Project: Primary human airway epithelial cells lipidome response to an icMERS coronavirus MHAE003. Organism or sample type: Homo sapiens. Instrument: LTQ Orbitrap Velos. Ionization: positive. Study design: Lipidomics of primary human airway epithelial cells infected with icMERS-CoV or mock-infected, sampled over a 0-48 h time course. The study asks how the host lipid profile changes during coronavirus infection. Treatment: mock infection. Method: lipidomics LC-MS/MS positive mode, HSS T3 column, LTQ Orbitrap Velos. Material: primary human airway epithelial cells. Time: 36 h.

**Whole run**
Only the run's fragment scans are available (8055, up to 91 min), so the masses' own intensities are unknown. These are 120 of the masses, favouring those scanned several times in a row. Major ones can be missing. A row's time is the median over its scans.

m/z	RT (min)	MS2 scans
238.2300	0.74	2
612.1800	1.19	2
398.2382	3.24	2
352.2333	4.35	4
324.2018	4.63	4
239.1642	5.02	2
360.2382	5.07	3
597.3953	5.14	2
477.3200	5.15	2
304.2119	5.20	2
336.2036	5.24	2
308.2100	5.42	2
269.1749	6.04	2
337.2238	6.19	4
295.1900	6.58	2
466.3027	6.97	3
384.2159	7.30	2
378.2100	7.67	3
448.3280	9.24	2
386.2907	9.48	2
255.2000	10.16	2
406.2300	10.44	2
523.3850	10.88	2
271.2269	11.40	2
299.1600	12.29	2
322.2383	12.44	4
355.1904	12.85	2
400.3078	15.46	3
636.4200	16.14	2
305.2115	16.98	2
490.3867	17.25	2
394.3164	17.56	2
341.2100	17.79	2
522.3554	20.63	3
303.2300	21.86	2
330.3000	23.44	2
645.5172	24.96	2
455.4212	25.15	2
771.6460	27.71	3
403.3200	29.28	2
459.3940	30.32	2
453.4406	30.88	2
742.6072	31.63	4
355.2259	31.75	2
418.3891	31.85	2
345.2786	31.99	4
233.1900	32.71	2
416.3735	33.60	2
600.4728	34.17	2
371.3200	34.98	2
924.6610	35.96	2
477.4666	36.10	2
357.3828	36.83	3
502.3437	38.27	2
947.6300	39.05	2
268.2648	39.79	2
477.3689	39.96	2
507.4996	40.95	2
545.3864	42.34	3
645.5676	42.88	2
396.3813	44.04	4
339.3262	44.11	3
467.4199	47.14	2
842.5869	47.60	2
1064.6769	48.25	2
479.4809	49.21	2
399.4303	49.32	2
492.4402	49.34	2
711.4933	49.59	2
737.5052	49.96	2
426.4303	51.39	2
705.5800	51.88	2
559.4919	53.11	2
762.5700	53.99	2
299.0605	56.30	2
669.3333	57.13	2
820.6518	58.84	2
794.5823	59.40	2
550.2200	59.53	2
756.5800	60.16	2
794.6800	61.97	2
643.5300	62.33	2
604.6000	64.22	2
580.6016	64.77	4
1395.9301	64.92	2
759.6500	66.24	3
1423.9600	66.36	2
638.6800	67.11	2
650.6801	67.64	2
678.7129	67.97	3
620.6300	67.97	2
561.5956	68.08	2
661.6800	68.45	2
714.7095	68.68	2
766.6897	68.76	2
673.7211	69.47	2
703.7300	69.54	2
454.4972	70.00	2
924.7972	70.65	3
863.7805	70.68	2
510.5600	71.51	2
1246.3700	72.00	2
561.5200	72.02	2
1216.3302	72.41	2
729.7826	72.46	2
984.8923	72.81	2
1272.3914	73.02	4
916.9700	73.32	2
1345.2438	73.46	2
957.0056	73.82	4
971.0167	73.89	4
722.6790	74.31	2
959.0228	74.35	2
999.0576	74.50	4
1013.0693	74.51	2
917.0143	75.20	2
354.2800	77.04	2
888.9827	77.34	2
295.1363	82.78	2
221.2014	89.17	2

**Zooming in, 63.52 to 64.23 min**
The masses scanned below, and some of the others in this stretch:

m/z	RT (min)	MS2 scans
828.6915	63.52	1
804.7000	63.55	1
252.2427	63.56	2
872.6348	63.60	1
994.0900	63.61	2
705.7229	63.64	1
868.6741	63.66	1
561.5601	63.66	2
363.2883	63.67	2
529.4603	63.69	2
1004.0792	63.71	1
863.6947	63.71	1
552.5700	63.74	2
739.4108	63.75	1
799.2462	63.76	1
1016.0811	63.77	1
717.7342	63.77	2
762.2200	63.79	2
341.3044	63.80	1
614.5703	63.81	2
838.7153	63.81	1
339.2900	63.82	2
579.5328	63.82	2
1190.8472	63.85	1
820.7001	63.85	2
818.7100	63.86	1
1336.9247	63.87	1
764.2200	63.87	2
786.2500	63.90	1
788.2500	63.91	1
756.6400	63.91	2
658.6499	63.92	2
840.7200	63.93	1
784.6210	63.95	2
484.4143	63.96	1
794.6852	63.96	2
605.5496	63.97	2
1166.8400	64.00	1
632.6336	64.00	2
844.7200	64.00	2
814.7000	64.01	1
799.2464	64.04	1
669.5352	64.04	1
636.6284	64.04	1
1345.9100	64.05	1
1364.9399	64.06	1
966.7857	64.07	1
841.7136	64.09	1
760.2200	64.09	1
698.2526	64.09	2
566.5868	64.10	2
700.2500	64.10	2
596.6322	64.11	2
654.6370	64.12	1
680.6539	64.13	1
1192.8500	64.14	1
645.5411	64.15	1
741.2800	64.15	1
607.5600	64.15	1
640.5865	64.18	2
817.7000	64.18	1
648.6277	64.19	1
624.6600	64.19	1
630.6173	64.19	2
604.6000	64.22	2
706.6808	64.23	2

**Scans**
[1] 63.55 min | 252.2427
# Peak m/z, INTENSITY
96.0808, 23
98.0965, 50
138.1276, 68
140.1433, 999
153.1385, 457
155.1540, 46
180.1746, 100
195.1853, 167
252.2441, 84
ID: C15H30N3+; most likely C15H29N3 as [M+H]+. No structure assigned. Confidence 0.98.
Assigned peaks: 252.2441: C15H30N3+ precursor; 195.1853: C12H23N2+ loss of C3H7N; 180.1746: C12H22N+ loss of C3H8N2; 155.1540: C9H19N2+ loss of C6H11N; 153.1385: C9H17N2+ loss of C6H13N; 140.1433: C9H18N+; 138.1276: C9H16N+; 98.0965: C6H12N+

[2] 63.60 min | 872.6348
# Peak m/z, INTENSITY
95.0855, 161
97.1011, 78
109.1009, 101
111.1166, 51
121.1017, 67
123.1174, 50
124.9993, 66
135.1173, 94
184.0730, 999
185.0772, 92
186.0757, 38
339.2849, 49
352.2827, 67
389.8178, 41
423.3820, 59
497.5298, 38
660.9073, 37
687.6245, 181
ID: C48H91NO10P+; most likely C48H90NO10P as [M+H]+. No structure assigned. Confidence 0.96.
Assigned peaks: 423.3820: C27H51O3+; 352.2827: C21H38NO3+; 184.0730: C5H15NO4P+; 135.1173: C10H15+; 124.9993: C2H6O4P+; 123.1174: C9H15+; 121.1017: C9H13+; 111.1166: C8H15+; 109.1009: C8H13+; 97.1011: C7H13+; 95.0855: C7H11+

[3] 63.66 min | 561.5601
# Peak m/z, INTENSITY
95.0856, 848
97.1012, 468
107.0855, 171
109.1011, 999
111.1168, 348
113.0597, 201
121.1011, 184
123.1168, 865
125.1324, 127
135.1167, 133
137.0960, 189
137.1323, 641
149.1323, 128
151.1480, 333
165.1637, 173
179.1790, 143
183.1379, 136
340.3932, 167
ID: C38H73O2+; most likely C38H72O2 as [M+H]+. No structure assigned. Confidence 0.78.
Assigned peaks: 183.1379: C11H19O2+; 179.1790: C13H23+; 165.1637: C12H21+; 151.1480: C11H19+; 149.1323: C11H17+; 137.1323: C10H17+; 137.0960: C9H13O+; 135.1167: C10H15+; 125.1324: C9H17+; 123.1168: C9H15+; 121.1011: C9H13+; 113.0597: C6H9O2+; 111.1168: C8H15+; 109.1011: C8H13+; 107.0855: C8H11+; 97.1012: C7H13+; 95.0856: C7H11+

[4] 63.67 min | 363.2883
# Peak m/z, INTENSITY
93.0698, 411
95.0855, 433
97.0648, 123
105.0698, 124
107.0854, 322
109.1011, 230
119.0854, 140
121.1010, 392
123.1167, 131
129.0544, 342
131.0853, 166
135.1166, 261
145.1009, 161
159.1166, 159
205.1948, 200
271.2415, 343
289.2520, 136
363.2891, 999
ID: [M+H-H2O]+ of MG 20:3, C23H40O4. Confidence 0.92.
Assigned peaks: 363.2891: C23H39O3+ precursor; 289.2520: C20H33O+ loss of C3H6O2; 271.2415: C20H31+ loss of C3H8O3; 205.1948: C15H25+; 159.1166: C12H15+; 145.1009: C11H13+; 135.1166: C10H15+; 131.0853: C10H11+; 129.0544: C6H9O3+; 123.1167: C9H15+; 121.1010: C9H13+; 119.0854: C9H11+; 109.1011: C8H13+; 107.0854: C8H11+; 105.0698: C8H9+; 97.0648: C6H9O+; 95.0855: C7H11+; 93.0698: C7H9+

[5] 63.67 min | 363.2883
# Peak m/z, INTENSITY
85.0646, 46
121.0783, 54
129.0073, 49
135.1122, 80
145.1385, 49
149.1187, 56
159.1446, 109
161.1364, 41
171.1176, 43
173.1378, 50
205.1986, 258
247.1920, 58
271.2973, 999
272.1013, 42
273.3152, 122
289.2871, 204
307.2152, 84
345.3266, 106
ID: Ion formula probably C23H39O3+.

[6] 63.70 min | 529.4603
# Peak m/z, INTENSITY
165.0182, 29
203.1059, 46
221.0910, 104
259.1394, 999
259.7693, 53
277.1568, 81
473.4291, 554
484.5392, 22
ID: The ion is C35H61O3+. This scan alone may not settle the call. Much of the strong signal is not assigned to this ion.

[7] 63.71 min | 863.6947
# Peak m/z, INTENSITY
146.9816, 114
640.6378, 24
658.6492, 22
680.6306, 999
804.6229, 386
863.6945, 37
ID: C49H97N2NaO6P+; most likely C49H97N2O6P as [M+Na]+. No structure assigned. Confidence 0.98.
Assigned peaks: 863.6945: C49H97N2NaO6P+ precursor; 804.6229: C46H88NNaO6P+ loss of C3H9N; 146.9816: C2H5NaO4P+

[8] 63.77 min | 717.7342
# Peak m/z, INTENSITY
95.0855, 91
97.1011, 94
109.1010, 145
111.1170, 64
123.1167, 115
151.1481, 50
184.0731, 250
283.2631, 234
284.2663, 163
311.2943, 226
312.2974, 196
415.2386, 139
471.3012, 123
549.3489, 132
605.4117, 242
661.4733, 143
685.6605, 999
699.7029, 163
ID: Low-mass fragments fit 123.1167 C9H15+, 111.1170 C8H15+, 109.1010 C8H13+, 97.1011 C7H13+, 95.0855 C7H11+.

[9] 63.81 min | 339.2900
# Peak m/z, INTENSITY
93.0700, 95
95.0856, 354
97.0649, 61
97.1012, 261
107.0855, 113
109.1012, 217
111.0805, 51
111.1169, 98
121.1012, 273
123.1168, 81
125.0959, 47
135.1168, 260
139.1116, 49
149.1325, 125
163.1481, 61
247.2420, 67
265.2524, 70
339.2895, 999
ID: The ion is C21H39O3+. Confidence 1.00.
Assigned peaks: 339.2895: C21H39O3+ precursor; 265.2524: C18H33O+ loss of C3H6O2; 247.2420: C18H31+ loss of C3H8O3; 163.1481: C12H19+; 149.1325: C11H17+; 139.1116: C9H15O+; 135.1168: C10H15+; 125.0959: C8H13O+; 123.1168: C9H15+; 121.1012: C9H13+; 111.1169: C8H15+; 111.0805: C7H11O+; 109.1012: C8H13+; 107.0855: C8H11+; 97.1012: C7H13+; 97.0649: C6H9O+; 95.0856: C7H11+; 93.0700: C7H9+

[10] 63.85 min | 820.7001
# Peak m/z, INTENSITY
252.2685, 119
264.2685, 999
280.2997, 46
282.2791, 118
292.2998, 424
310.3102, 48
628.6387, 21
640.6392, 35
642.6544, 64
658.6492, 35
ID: C50H94NO7+; most likely C50H95NO8 as [M+H-H2O]+. No structure assigned. Confidence 0.97.
Assigned peaks: 642.6544: C44H84NO+; 310.3102: C20H40NO+; 292.2998: C20H38N+; 282.2791: C18H36NO+; 280.2997: C19H38N+; 264.2685: C18H34N+; 252.2685: C17H34N+

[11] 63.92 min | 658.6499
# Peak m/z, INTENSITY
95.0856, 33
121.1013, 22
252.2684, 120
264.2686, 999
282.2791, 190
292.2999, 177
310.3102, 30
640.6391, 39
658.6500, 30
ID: ceramide; Cer 18:1;O2/26:1; C44H85NO3; [M+H-H2O]+. Double-bond positions are not determined.
Assigned peaks: 658.6500: C44H84NO2+ precursor; 292.2999: C20H38N+; 282.2791: C18H36NO+; 264.2686: C18H34N+; 252.2684: C17H34N+

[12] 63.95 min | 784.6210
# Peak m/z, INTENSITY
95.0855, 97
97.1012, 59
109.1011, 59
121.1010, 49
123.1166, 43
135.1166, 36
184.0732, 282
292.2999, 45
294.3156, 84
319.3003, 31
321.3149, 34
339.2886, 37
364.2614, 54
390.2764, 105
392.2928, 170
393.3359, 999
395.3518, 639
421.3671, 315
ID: The ion is C45H87NO7P+. Confidence 1.00.
Assigned peaks: 421.3671: C27H49O3+; 395.3518: C25H47O3+; 393.3359: C25H45O3+; 294.3156: C20H40N+; 292.2999: C20H38N+; 184.0732: C5H15NO4P+; 123.1166: C9H15+; 121.1010: C9H13+; 109.1011: C8H13+; 97.1012: C7H13+; 95.0855: C7H11+

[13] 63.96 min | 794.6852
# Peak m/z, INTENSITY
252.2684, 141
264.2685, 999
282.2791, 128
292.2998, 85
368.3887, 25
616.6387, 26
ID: C48H92NO7+; most likely C48H93NO8 as [M+H-H2O]+. No structure assigned. Confidence 0.97.
Assigned peaks: 292.2998: C20H38N+; 282.2791: C18H36NO+; 264.2685: C18H34N+; 252.2684: C17H34N+

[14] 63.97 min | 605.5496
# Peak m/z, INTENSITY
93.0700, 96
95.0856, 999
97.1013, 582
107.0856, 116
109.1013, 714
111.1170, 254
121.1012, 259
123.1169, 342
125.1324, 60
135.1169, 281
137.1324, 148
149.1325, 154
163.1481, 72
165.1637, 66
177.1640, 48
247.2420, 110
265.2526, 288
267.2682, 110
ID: The ion is C39H73O4+. Confidence 1.00. Likely class: Glycerolipids.
Assigned peaks: 267.2682: C18H35O+; 265.2526: C18H33O+; 247.2420: C18H31+; 177.1640: C13H21+; 165.1637: C12H21+; 163.1481: C12H19+; 149.1325: C11H17+; 137.1324: C10H17+; 135.1169: C10H15+; 125.1324: C9H17+; 123.1169: C9H15+; 121.1012: C9H13+; 111.1170: C8H15+; 109.1013: C8H13+; 107.0856: C8H11+; 97.1013: C7H13+; 95.0856: C7H11+; 93.0700: C7H9+

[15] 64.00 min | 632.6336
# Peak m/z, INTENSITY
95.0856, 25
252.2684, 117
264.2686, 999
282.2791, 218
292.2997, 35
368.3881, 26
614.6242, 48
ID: Cer 18:1;O2/24:0, C42H83NO3, [M+H-H2O]+; ceramide by its class-specific fragments.
Assigned peaks: 614.6242: C42H80NO+ loss of H2O; 282.2791: C18H36NO+; 264.2686: C18H34N+; 252.2684: C17H34N+

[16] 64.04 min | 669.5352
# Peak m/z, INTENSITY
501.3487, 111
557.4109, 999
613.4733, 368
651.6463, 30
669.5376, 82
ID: Losses from the precursor: C4H8 to 613.4733. Formula candidates: C45H69N2O2+, score 0.09.

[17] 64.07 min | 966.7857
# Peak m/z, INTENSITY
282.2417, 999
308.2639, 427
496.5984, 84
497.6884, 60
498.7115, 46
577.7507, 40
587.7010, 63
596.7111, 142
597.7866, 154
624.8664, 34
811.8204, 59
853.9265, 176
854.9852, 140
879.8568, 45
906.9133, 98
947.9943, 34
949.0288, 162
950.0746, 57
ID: Ion formula probably C57H109NO8P+. Confidence 0.58.
Assigned peaks: 282.2417: C17H32NO2+

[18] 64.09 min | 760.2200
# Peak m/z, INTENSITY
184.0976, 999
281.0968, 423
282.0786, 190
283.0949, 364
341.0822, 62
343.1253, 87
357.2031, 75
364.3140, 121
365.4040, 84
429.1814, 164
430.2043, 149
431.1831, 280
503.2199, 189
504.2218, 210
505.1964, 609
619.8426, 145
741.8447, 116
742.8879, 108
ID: Reads as siloxane background ion. This scan alone may not settle the call. Confidence 0.92.

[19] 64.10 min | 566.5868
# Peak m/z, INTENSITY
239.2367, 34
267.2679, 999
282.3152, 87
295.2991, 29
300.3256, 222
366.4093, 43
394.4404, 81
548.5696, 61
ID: C37H76NO2+; most likely C37H75NO2 as [M+H]+. No structure assigned. Confidence 0.90.
Assigned peaks: 394.4404: C27H56N+; 366.4093: C25H52N+; 300.3256: C19H42NO+; 282.3152: C19H40N+; 267.2679: C18H35O+

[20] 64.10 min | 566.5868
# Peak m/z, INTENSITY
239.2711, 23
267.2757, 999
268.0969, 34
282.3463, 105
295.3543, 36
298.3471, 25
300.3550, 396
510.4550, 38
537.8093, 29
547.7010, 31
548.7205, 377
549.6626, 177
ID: The ion is C37H76NO2+. This scan alone may not settle the call. Much of the strong signal is not assigned to this ion.

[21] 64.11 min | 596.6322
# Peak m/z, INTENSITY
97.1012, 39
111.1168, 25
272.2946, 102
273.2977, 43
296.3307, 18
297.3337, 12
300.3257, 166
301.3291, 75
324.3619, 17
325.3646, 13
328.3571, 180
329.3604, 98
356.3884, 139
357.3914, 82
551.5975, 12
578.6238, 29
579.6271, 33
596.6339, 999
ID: Ion formula probably C39H82NO2+. Confidence 0.84.
Assigned peaks: 596.6339: C39H82NO2+ precursor; 578.6238: C39H80NO+ loss of H2O; 356.3884: C23H50NO+; 328.3571: C21H46NO+; 324.3619: C22H46N+; 300.3257: C19H42NO+; 296.3307: C20H42N+; 272.2946: C17H38NO+; 111.1168: C8H15+; 97.1012: C7H13+

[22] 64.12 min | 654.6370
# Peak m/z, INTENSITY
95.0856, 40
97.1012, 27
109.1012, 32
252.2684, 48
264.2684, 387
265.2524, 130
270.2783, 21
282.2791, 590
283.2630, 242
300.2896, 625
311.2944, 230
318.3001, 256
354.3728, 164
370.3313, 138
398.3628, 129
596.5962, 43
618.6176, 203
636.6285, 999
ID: Likely the lipid Cer 41:0;O3 (C41H83NO4, [M+H]+). Confidence 0.77.
Assigned peaks: 636.6285: C41H82NO3+ loss of H2O; 618.6176: C41H80NO2+ loss of 2 H2O; 596.5962: C38H78NO3+ loss of C3H6O; 398.3628: C24H48NO3+; 370.3313: C22H44NO3+; 354.3728: C23H48NO+; 318.3001: C18H40NO3+; 311.2944: C20H39O2+; 300.2896: C18H38NO2+; 283.2630: C18H35O2+; 282.2791: C18H36NO+; 265.2524: C18H33O+; 264.2684: C18H34N+; 252.2684: C17H34N+

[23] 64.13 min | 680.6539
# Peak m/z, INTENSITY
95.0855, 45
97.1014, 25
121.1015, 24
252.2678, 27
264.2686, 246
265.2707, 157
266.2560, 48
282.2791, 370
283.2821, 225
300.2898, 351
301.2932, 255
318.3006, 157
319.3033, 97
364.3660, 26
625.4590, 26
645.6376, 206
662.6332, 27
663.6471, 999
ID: The ion is C43H86NO4+.

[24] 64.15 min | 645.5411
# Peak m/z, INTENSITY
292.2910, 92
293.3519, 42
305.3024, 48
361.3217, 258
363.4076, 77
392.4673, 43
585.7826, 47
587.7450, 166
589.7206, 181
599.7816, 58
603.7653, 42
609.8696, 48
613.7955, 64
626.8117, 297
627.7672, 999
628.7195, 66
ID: The ion is C39H74NaO5+. This scan alone may not settle the call.

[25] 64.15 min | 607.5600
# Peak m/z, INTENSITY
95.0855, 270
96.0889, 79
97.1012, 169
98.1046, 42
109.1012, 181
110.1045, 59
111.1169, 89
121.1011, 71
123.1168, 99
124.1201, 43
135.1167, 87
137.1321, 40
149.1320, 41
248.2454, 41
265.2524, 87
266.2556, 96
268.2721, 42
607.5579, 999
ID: Low-mass fragments fit 149.1320 C11H17+, 137.1321 C10H17+, 135.1167 C10H15+, 123.1168 C9H15+, 121.1011 C9H13+, 111.1169 C8H15+, 109.1012 C8H13+, 97.1012 C7H13+, 95.0855 C7H11+.

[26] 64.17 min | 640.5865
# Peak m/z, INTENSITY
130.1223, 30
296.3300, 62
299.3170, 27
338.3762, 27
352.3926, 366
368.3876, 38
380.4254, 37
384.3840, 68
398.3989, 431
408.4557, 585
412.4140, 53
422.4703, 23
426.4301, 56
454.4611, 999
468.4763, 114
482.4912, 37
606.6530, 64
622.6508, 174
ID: The ion is C39H78NO5+. Confidence 0.99.
Assigned peaks: 468.4763: C30H62NO2+; 454.4611: C29H60NO2+; 426.4301: C27H56NO2+; 412.4140: C26H54NO2+; 408.4557: C28H58N+; 398.3989: C25H52NO2+; 384.3840: C24H50NO2+; 352.3926: C24H50N+; 296.3300: C20H42N+

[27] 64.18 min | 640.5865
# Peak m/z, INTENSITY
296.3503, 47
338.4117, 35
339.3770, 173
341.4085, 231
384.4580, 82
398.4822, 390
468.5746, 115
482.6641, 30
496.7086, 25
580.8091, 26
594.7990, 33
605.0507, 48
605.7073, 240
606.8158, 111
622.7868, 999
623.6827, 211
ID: Ion formula probably C39H78NO5+. Much of the strong signal is not assigned to this ion.

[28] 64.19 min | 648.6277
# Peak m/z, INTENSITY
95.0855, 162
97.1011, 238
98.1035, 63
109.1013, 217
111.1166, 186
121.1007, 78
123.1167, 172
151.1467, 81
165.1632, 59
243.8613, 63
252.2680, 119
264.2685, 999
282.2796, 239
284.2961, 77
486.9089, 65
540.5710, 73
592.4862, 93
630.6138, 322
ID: Level 3: Cer 18:1;O2/24:1 | C42H81NO3 | [M+H]+. Double-bond positions are not determined.
Assigned peaks: 630.6138: C42H80NO2+ loss of H2O; 540.5710: C35H74NO2+; 284.2961: C18H38NO+; 282.2796: C18H36NO+; 264.2685: C18H34N+; 252.2680: C17H34N+; 165.1632: C12H21+; 123.1167: C9H15+; 121.1007: C9H13+; 111.1166: C8H15+; 109.1013: C8H13+; 97.1011: C7H13+; 95.0855: C7H11+

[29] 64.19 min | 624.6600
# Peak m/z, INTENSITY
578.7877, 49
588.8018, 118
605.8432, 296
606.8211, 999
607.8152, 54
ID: Ion formula probably C41H86NO2+. This scan alone may not settle the call.

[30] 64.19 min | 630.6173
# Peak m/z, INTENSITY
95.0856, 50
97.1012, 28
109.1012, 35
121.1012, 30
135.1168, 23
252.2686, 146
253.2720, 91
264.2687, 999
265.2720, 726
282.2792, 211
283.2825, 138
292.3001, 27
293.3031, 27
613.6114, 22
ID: Elutes with scan 28, and the two masses fit one molecule, C42H81NO3, as [M+H]+ there and [M+H-H2O]+ here. That would make the ion C42H80NO2+.
Assigned peaks: 282.2792: C18H36NO+; 264.2687: C18H34N+; 252.2686: C17H34N+; 95.0856: C7H11+

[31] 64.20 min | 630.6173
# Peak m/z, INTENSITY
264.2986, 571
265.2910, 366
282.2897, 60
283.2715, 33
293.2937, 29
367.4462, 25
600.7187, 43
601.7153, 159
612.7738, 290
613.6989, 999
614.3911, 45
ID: Elutes with scan 28, and together they fit one molecule, C42H81NO3, as [M+H]+ there and [M+H-H2O]+ here. So this ion is probably C42H80NO2+.

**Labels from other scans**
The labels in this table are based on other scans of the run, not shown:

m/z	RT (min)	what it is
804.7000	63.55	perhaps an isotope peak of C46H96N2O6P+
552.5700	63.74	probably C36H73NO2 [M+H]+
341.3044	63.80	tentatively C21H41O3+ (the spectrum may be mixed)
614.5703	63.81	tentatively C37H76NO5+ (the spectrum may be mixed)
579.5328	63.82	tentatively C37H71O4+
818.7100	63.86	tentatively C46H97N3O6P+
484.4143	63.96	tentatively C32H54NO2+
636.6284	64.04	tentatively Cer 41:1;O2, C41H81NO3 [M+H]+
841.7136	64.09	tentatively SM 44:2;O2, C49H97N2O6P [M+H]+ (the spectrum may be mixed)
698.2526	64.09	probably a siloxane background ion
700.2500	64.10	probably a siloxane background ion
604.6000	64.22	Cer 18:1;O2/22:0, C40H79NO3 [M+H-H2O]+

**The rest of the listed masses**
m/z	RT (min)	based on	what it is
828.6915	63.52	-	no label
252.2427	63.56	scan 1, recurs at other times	probably C15H29N3 [M+H]+ (perhaps background, or a peak's tail)
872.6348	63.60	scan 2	probably C48H90NO10P [M+H]+
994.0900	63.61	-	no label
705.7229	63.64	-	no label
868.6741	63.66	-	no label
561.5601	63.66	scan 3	probably C38H72O2 [M+H]+
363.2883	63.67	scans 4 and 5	MG 20:3, C23H40O4 [M+H-H2O]+
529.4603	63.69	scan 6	probably C35H61O3+ (the spectrum may be mixed)
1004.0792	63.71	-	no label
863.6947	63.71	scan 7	probably C49H97N2O6P [M+Na]+
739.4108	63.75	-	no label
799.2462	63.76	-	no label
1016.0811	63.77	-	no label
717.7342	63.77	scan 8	no label
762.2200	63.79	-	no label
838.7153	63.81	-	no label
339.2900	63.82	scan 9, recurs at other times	C21H39O3+ (perhaps background, or a peak's tail)
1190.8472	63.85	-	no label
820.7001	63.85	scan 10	probably C50H95NO8 [M+H-H2O]+
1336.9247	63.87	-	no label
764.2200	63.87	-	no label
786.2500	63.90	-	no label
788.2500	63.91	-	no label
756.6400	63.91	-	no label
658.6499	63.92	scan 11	Cer 18:1;O2/26:1, C44H85NO3 [M+H-H2O]+
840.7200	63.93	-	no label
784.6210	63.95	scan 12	C45H87NO7P+
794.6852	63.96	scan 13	probably C48H93NO8 [M+H-H2O]+
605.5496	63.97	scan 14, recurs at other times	C39H73O4+ (perhaps background, or a peak's tail)
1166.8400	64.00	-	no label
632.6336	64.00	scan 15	Cer 18:1;O2/24:0, C42H83NO3 [M+H-H2O]+
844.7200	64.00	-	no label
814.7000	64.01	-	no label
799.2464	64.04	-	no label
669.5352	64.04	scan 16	no label
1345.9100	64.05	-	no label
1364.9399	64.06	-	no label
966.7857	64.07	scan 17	tentatively C57H109NO8P+
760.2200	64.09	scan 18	probably a siloxane background ion
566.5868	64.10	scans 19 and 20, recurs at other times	probably C37H75NO2 [M+H]+ (perhaps background, or a peak's tail)
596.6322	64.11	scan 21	tentatively C39H82NO2+
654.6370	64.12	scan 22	likely Cer 41:0;O3, C41H83NO4 [M+H]+
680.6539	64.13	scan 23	probably C43H86NO4+
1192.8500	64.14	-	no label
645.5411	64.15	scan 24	probably C39H74NaO5+
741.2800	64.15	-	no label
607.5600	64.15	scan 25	no label
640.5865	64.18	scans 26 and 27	C39H78NO5+
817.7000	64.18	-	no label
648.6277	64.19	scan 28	Cer 18:1;O2/24:1, C42H81NO3 [M+H]+
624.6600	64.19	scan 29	tentatively C41H86NO2+
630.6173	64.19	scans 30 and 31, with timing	probably [M+H-H2O]+ of the molecule that gives 648.6277 (Cer 18:1;O2/24:1)
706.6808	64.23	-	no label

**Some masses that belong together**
- At 64.19 min, 2 masses probably come from one molecule, Cer 18:1;O2/24:1 (C42H81NO3): 648.6277 [M+H]+ and 630.6173 [M+H-H2O]+.